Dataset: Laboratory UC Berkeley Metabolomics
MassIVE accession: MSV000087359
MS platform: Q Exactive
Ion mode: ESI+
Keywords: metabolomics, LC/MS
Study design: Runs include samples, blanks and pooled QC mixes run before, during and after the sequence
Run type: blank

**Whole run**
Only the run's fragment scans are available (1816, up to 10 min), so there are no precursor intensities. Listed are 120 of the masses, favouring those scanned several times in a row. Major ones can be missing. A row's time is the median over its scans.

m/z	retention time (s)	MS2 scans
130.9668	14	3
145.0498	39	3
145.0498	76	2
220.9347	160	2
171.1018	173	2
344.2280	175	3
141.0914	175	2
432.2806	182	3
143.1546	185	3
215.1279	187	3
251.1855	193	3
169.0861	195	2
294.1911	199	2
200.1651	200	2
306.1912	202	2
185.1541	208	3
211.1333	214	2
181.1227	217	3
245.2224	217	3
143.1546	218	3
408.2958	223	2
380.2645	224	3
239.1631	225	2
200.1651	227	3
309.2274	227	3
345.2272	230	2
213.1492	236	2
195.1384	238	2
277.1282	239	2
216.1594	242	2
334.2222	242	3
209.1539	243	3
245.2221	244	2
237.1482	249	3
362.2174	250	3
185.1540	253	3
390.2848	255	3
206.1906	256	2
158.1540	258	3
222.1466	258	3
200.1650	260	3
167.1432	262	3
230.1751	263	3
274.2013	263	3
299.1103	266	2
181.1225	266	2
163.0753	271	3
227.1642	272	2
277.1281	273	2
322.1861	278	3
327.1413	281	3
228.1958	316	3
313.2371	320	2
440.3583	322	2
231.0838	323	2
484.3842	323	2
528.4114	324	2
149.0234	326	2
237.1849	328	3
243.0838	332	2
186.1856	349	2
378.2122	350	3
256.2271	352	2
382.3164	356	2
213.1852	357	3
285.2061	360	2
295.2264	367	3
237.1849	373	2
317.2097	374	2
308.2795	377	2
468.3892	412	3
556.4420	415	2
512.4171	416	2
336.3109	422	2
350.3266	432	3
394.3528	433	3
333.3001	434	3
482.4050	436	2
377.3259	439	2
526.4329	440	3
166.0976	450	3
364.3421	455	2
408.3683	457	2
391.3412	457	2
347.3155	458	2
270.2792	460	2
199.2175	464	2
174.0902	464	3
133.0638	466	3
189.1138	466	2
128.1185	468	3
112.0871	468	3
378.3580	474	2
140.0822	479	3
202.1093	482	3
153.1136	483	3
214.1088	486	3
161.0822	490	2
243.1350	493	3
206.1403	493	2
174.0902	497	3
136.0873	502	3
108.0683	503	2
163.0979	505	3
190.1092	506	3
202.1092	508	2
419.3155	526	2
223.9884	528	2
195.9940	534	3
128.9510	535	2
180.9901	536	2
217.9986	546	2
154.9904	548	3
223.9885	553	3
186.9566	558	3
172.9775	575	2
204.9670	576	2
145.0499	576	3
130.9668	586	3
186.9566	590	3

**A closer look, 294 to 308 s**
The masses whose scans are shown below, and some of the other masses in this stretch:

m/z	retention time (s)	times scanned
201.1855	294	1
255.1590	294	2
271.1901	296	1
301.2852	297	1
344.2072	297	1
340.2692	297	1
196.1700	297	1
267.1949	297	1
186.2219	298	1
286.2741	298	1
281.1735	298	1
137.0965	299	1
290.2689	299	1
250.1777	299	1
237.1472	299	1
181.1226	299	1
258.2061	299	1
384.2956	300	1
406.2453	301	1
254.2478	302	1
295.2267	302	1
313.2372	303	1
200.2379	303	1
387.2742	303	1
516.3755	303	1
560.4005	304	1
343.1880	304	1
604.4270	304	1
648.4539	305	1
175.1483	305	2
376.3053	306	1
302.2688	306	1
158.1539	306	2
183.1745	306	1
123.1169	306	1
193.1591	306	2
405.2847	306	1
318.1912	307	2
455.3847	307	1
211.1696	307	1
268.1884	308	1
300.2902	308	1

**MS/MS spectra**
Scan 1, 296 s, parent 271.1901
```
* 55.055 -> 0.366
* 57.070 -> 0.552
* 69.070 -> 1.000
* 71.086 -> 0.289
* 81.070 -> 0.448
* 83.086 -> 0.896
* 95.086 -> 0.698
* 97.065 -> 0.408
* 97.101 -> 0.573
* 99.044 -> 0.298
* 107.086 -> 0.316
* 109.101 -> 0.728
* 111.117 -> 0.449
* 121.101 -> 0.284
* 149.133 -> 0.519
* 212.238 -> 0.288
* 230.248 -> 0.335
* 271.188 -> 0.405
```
Tentative composition C15H27O4+.

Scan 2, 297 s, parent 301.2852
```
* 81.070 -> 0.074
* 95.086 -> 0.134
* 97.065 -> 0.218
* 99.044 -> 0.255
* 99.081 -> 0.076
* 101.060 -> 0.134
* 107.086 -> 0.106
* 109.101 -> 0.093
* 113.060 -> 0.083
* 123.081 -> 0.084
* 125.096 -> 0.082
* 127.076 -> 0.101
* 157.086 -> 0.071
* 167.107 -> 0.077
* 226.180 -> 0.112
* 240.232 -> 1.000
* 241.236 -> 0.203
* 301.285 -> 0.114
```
Peaks explained: 240.232 C15H30NO+, 99.044 C5H7O2+, 97.065 C6H9O+, 95.086 C7H11+. [M+H]+ of C17H36N2O2; probably lauramidopropyl dimethylamine oxide, CCCCCCCCCCCC(=O)NCCC[N+](C)(C)[O-] or a near isomer.

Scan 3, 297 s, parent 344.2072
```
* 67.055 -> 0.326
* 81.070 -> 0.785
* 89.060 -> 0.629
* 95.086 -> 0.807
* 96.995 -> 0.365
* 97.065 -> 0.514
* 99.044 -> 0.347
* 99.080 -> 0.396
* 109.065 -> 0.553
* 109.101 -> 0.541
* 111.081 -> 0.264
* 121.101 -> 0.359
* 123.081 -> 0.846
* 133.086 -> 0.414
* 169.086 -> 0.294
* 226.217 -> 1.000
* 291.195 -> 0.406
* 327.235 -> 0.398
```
Assigned ions: 226.217 C14H28NO+, 123.081 C8H11O+, 109.065 C7H9O+, 95.086 C7H11+, 89.060 C4H9O2+, 81.070 C6H9+. Composition C17H30NO6+; not identified further.

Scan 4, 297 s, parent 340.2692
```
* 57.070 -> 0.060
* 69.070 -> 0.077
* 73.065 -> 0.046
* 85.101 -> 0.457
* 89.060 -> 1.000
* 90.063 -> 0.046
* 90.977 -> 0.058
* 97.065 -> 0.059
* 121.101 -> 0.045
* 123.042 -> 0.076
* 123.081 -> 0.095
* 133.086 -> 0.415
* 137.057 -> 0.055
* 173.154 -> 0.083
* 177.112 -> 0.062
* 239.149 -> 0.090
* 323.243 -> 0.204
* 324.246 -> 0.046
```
Assigned product ions: 89.060 C4H9O2+, 85.101 C6H13+. Ion C16H38NO6+, likely [M+NH4]+ of C16H34O6; structure open. Class: Organooxygen compounds.

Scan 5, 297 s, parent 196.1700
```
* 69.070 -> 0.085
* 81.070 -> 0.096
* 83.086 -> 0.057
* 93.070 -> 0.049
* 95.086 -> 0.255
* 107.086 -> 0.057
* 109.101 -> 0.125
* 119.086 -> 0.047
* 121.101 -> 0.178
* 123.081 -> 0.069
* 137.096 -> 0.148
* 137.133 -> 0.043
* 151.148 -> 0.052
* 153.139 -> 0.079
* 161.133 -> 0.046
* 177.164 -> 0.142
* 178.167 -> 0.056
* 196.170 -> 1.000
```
Mass differences fit H2O + NH3 to 161.133, CH3NO to 151.148, C3H9N to 137.096. Assigned product ions: 121.101 C9H13+, 95.086 C7H11+. Tentative composition C12H22NO+.
Structure candidates for C12H21NO [M+H]+, most likely first: 3-Amino-5,7-dimethyl-1-adamantanol, CC12CC3(C)CC(N)(C1)CC(O)(C2)C3 (0.15) | Cornifronin A, CCCCC(C)C=C(C)C=CC(N)=O (0.06) | 5,5,8a-trimethyl-1,2,3,6,7,8-hexahydroisoquinolin-6-ol, CC12CCC(O)C(C)(C)C1=CCNC2 (0.05) | CC(=NO)C1CC2(C)CCC1C2(C)C (0.04) | none of these (0.70)

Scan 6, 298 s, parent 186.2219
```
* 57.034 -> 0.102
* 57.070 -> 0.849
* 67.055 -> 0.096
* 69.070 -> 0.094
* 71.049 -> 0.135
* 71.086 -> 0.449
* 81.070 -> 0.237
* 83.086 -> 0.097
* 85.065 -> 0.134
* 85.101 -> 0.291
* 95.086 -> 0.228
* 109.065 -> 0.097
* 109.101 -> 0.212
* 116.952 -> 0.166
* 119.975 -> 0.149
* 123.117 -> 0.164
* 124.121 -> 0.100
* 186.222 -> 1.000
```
Assigned product ions: 85.101 C6H13+, 71.086 C5H11+, 57.070 C4H9+. Composition C12H28N+; not identified further.

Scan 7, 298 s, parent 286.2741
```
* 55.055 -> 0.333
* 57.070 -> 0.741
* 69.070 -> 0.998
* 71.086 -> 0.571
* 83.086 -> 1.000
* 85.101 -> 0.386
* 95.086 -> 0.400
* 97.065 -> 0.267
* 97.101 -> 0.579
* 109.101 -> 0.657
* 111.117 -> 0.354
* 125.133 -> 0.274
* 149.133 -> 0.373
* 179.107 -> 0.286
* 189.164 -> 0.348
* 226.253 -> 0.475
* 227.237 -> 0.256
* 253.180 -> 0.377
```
Assigned ions: 83.086 C6H11+, 69.070 C5H9+, 57.070 C4H9+. Composition C17H36NO2+; not identified further.

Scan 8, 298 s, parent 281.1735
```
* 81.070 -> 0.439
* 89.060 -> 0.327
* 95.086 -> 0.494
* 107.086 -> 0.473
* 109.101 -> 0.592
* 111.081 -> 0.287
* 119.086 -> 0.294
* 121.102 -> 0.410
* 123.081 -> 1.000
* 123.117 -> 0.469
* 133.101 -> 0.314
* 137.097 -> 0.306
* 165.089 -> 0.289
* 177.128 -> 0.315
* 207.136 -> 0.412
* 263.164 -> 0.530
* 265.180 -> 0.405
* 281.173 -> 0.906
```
Mass differences fit H2O to 263.164. Ranked ion formulas (unconfirmed): C10H26N4O3P+, score 0.52. The first would be C10H25N4O3P as [M+H]+. Under C10H26N4O3P+: peaks explained: 109.101 C8H13+, 107.086 C8H11+, 95.086 C7H11+, 81.070 C6H9+. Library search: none.

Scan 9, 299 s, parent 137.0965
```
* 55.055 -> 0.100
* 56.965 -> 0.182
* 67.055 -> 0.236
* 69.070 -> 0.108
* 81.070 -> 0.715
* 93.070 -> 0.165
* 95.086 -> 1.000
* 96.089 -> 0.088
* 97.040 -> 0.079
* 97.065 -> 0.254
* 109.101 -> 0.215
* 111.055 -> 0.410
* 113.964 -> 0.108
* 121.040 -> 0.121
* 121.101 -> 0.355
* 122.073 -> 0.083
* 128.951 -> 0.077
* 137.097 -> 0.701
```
Peaks explained: 109.101 C8H13+, 97.065 C6H9O+, 95.086 C7H11+, 93.070 C7H9+, 81.070 C6H9+, 67.055 C5H7+. Composition C9H13O+; not identified further.

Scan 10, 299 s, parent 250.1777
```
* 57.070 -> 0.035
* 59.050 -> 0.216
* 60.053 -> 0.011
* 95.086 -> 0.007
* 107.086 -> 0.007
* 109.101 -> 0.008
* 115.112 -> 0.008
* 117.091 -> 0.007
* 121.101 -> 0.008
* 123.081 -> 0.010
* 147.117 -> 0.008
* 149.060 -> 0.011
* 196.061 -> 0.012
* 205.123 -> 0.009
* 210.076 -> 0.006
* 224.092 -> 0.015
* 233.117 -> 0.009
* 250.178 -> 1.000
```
Composition C13H25NNaO2+; not identified further. This ion alone may not settle the call.

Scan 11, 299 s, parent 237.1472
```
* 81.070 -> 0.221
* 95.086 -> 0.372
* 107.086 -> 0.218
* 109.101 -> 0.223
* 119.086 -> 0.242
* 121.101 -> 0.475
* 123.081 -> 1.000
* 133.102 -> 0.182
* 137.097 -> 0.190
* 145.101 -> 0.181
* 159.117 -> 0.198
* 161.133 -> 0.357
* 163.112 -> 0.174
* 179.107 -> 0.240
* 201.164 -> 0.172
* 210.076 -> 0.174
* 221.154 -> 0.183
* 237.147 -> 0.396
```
Small ions: 161.133 C12H17+, 123.081 C8H11O+, 121.101 C9H13+, 119.086 C9H11+, 95.086 C7H11+. No confident formula. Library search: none.

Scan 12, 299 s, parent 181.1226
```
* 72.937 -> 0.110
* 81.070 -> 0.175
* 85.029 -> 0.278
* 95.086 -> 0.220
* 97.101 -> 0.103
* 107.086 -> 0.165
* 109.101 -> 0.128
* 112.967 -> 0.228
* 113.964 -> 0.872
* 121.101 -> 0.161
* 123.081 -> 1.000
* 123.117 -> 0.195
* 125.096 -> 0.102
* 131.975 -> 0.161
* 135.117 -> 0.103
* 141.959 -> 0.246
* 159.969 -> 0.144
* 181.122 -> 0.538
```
Mass differences fit CH2O2 to 135.117, C2H4O2 to 121.101. Tentative composition C11H17O2+. The call may need more than this one scan.
Structure candidates for C11H16O2 [M+H]+, most likely first: Dihydroactinidiolide, CC1(C)CCCC2(C)OC(=O)C=C12 (0.36) | none of these (0.64)

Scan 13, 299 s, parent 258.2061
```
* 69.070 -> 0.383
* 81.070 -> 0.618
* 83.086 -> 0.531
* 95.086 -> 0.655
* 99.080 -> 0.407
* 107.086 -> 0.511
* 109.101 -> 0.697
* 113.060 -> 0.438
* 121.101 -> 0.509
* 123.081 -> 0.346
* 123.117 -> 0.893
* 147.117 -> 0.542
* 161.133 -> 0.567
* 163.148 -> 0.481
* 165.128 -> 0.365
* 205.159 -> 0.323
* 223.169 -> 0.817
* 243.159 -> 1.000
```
Mass differences fit H2O + NH3 to 223.169. Fragments: 223.169 C14H23O2+, 123.117 C9H15+, 109.101 C8H13+. Ion C14H28NO3+, likely [M+NH4]+ of C14H24O3; structure open.

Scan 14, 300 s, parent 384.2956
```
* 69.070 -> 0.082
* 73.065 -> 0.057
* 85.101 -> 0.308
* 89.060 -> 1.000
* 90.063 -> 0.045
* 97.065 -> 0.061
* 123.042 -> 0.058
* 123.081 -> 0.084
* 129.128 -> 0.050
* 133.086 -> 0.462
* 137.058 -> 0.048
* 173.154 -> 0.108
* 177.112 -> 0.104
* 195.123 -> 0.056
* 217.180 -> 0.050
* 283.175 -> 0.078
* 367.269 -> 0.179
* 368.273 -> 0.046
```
Assigned ions: 133.086 C6H13O3+, 89.060 C4H9O2+, 85.101 C6H13+. Ion C18H42NO7+, likely [M+NH4]+ of C18H38O7; structure open. Class: Organooxygen compounds.
Structure candidates for C18H38O7 [M+NH4]+, most likely first: CCCCCCOCCOCCOCCOCCOCCOCCO (0.16) | CCC(C)CCOCCOCCOCCOCCOCCOCCO (0.10) | CC(C)CCCOCCOCCOCCOCCOCCOCCO (in silico) (0.04) | none of these (0.70)

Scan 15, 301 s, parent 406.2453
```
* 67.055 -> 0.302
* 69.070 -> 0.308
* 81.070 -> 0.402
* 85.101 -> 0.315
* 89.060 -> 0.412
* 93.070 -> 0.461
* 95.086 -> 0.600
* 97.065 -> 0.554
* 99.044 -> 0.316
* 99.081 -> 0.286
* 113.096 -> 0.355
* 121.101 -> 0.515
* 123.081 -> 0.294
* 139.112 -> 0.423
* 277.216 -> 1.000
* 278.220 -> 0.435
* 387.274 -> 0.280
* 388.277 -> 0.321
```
Small ions: 139.112 C9H15O+, 121.101 C9H13+, 97.065 C6H9O+, 95.086 C7H11+, 93.070 C7H9+. No confident formula. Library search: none.

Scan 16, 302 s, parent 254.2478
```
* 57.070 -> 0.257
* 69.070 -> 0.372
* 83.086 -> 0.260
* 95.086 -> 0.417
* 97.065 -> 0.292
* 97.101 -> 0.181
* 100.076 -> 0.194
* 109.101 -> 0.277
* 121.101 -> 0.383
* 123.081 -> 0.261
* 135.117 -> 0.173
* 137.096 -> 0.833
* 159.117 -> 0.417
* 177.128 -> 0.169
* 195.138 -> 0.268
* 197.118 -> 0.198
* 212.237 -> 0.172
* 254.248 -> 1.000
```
Fragment formulas: 137.096 C9H13O+, 121.101 C9H13+, 109.101 C8H13+, 97.065 C6H9O+, 95.086 C7H11+, 69.070 C5H9+. Composition C16H32NO+; not identified further.

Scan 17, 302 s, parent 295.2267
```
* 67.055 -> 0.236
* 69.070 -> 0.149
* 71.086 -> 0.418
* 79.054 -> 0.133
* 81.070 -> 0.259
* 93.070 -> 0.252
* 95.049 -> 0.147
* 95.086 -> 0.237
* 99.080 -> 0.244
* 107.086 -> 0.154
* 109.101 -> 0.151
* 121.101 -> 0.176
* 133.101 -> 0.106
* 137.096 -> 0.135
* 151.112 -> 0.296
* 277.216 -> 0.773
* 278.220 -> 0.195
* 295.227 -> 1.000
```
Fragments: 277.216 C18H29O2+, 151.112 C10H15O+, 71.086 C5H11+. Composition C18H31O3+; not identified further.

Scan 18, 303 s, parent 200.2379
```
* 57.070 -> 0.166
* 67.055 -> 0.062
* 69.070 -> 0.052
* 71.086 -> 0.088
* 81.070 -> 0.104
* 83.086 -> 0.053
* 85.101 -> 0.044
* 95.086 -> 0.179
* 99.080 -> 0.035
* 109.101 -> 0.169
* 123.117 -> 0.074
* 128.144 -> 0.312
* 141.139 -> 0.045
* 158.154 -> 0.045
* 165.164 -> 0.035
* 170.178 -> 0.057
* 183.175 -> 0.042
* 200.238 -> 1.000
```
Small ions: 128.144 C8H18N+, 85.101 C6H13+, 71.086 C5H11+, 57.070 C4H9+. No confident formula. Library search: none.

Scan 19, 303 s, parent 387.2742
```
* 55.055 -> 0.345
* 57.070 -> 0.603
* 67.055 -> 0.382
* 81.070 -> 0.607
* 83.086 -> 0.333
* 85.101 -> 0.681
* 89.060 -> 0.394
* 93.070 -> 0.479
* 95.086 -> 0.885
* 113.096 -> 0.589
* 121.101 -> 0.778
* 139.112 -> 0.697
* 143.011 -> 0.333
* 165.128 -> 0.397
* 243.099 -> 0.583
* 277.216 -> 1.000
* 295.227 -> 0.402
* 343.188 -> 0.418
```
Assigned ions: 277.216 C18H29O2+, 121.101 C9H13+, 95.086 C7H11+. Tentative composition C21H39O6+.

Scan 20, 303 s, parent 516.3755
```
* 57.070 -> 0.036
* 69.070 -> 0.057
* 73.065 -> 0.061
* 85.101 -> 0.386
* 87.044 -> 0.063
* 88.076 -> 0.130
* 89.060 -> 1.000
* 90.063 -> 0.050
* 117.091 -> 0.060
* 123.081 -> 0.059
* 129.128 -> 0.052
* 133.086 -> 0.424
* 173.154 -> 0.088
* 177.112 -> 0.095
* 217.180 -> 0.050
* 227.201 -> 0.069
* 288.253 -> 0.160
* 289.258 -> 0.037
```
Fragments: 133.086 C6H13O3+, 89.060 C4H9O2+, 85.101 C6H13+. Ion C24H54NO10+, likely [M+NH4]+ of C24H50O10; structure open. Class: Organooxygen compounds.
Structure candidates for C24H50O10 [M+NH4]+, most likely first: CCCCCCOCCOCCOCCOCCOCCOCCOCCOCCOCCO (0.47) | CCC(C)CCOCCOCCOCCOCCOCCOCCOCCOCCOCCO (in silico) (0.03) | none of these (0.50)

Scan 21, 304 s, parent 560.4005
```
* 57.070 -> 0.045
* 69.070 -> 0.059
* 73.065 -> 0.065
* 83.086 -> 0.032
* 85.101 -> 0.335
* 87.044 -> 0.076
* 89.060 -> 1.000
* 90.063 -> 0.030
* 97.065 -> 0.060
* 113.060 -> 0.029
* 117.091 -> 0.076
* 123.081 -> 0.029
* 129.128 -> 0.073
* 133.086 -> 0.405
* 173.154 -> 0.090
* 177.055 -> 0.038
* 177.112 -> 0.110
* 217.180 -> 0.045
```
Fragment formulas: 133.086 C6H13O3+, 89.060 C4H9O2+, 85.101 C6H13+. Tentatively CCCCCCOCCOCCOCCOCCOCCOCCOCCOCCOCCOCCO (C26H54O11, [M+NH4]+). Class: Organooxygen compounds.
Structure candidates for C26H54O11 [M+NH4]+, most likely first: CCCCCCOCCOCCOCCOCCOCCOCCOCCOCCOCCOCCO (0.51) | CCC(C)CCOCCOCCOCCOCCOCCOCCOCCOCCOCCOCCO (in silico) (0.03) | none of these (0.46)

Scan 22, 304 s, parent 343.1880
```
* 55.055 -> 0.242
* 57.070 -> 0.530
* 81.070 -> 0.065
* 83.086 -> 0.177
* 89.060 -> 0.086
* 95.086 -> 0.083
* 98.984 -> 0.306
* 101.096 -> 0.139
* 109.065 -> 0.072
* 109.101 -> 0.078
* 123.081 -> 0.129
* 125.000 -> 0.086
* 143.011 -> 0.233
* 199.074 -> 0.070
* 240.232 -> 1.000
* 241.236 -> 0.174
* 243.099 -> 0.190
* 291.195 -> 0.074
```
Tentative composition C14H32O7P+.
Structure candidates for C14H31O7P [M+H]+, most likely first: bis(2-butoxyethyl) 2-hydroxyethyl phosphate, CCCCOCCOP(=O)(OCCO)OCCOCCCC (0.27) | none of these (0.73)

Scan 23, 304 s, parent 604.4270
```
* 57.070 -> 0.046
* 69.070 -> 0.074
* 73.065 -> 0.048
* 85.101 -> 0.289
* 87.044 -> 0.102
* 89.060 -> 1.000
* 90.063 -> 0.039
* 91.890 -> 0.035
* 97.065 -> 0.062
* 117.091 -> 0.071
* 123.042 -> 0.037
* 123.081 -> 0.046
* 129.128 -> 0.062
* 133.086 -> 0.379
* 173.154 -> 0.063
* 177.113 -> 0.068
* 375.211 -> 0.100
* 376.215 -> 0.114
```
Assigned product ions: 133.086 C6H13O3+, 117.091 C6H13O2+, 89.060 C4H9O2+, 87.044 C4H7O2+, 85.101 C6H13+, 69.070 C5H9+. Ion C28H62NO12+, likely [M+NH4]+ of C28H58O12; structure open. Class: Organooxygen compounds.
Structure candidates for C28H58O12 [M+NH4]+, most likely first: CCCCCCOCCOCCOCCOCCOCCOCCOCCOCCOCCOCCOCCO (0.49) | CCC(C)CCOCCOCCOCCOCCOCCOCCOCCOCCOCCOCCOCCO (in silico) (0.04) | none of these (0.47)

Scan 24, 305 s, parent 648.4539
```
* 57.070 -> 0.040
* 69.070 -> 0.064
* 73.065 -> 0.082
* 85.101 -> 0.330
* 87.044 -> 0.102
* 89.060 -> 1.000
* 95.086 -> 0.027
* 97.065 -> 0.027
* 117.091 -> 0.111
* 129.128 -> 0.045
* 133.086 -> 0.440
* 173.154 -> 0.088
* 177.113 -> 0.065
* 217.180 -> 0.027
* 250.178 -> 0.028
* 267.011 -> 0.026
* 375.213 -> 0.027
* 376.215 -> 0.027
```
Fragment formulas: 133.086 C6H13O3+, 117.091 C6H13O2+, 89.060 C4H9O2+, 85.101 C6H13+. Tentatively CCCCCCOCCOCCOCCOCCOCCOCCOCCOCCOCCOCCOCCOCCO (C30H62O13, [M+NH4]+). Class: Organooxygen compounds.
Structure candidates for C30H62O13 [M+NH4]+, most likely first: CCCCCCOCCOCCOCCOCCOCCOCCOCCOCCOCCOCCOCCOCCO (0.52) | CCC(C)CCOCCOCCOCCOCCOCCOCCOCCOCCOCCOCCOCCOCCO (in silico) (0.03) | none of these (0.45)

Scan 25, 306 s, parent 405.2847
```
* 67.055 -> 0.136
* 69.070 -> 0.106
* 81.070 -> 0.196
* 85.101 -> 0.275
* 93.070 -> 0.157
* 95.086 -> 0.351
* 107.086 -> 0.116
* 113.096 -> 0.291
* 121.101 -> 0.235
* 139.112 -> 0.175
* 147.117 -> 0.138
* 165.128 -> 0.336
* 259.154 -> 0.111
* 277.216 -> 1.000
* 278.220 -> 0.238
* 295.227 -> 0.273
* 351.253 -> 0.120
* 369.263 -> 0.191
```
Mass differences fit 2 H2O to 369.263, 3 H2O to 351.253. Fragment formulas: 277.216 C18H29O2+, 95.086 C7H11+. A weak lead: MG 18:1;O3, C21H40O7, [M+H]+.

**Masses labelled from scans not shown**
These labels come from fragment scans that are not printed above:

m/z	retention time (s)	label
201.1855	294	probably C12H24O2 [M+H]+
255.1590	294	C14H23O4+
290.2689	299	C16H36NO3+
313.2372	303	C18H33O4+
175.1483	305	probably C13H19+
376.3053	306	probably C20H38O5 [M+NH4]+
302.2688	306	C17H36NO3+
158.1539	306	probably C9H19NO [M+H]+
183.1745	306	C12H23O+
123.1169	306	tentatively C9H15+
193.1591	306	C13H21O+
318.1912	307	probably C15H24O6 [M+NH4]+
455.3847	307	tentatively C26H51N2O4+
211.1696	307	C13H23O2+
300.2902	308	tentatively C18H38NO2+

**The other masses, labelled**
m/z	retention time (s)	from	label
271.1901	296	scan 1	tentatively C15H27O4+
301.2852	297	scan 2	likely lauramidopropyl dimethylamine oxide or an isomer, C17H36N2O2 [M+H]+, usually a lab contaminant
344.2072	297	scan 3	C17H30NO6+
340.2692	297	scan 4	probably C16H34O6 [M+NH4]+
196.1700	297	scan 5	tentatively C12H22NO+
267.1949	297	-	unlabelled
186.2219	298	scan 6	probably C12H28N+
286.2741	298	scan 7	C17H36NO2+
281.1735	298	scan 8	unlabelled
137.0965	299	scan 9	C9H13O+
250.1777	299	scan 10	probably C13H25NNaO2+
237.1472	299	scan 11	unlabelled
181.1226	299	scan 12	tentatively C11H17O2+
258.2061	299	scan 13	probably C14H24O3 [M+NH4]+
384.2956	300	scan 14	probably C18H38O7 [M+NH4]+
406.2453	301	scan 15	unlabelled
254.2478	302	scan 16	C16H32NO+
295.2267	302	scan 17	C18H31O3+
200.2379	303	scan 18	unlabelled
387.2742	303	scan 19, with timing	probably [M+H-H2O]+ of the molecule that gives 405.2847 (tentatively MG 18:1;O3)
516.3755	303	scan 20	probably C24H50O10 [M+NH4]+
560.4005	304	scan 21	tentatively CCCCCCOCCOCCOCCOCCOCCOCCOCCOCCOCCOCCO, C26H54O11 [M+NH4]+, usually a lab contaminant
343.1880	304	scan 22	tentatively C14H32O7P+
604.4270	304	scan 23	probably C28H58O12 [M+NH4]+
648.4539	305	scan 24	tentatively CCCCCCOCCOCCOCCOCCOCCOCCOCCOCCOCCOCCOCCOCCO, C30H62O13 [M+NH4]+, usually a lab contaminant
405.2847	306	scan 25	tentatively MG 18:1;O3, C21H40O7 [M+H]+
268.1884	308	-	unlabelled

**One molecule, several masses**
- At 306 s, 2 masses probably come from one molecule, tentatively MG 18:1;O3 (C21H40O7): 405.2847 [M+H]+ and 387.2742 [M+H-H2O]+.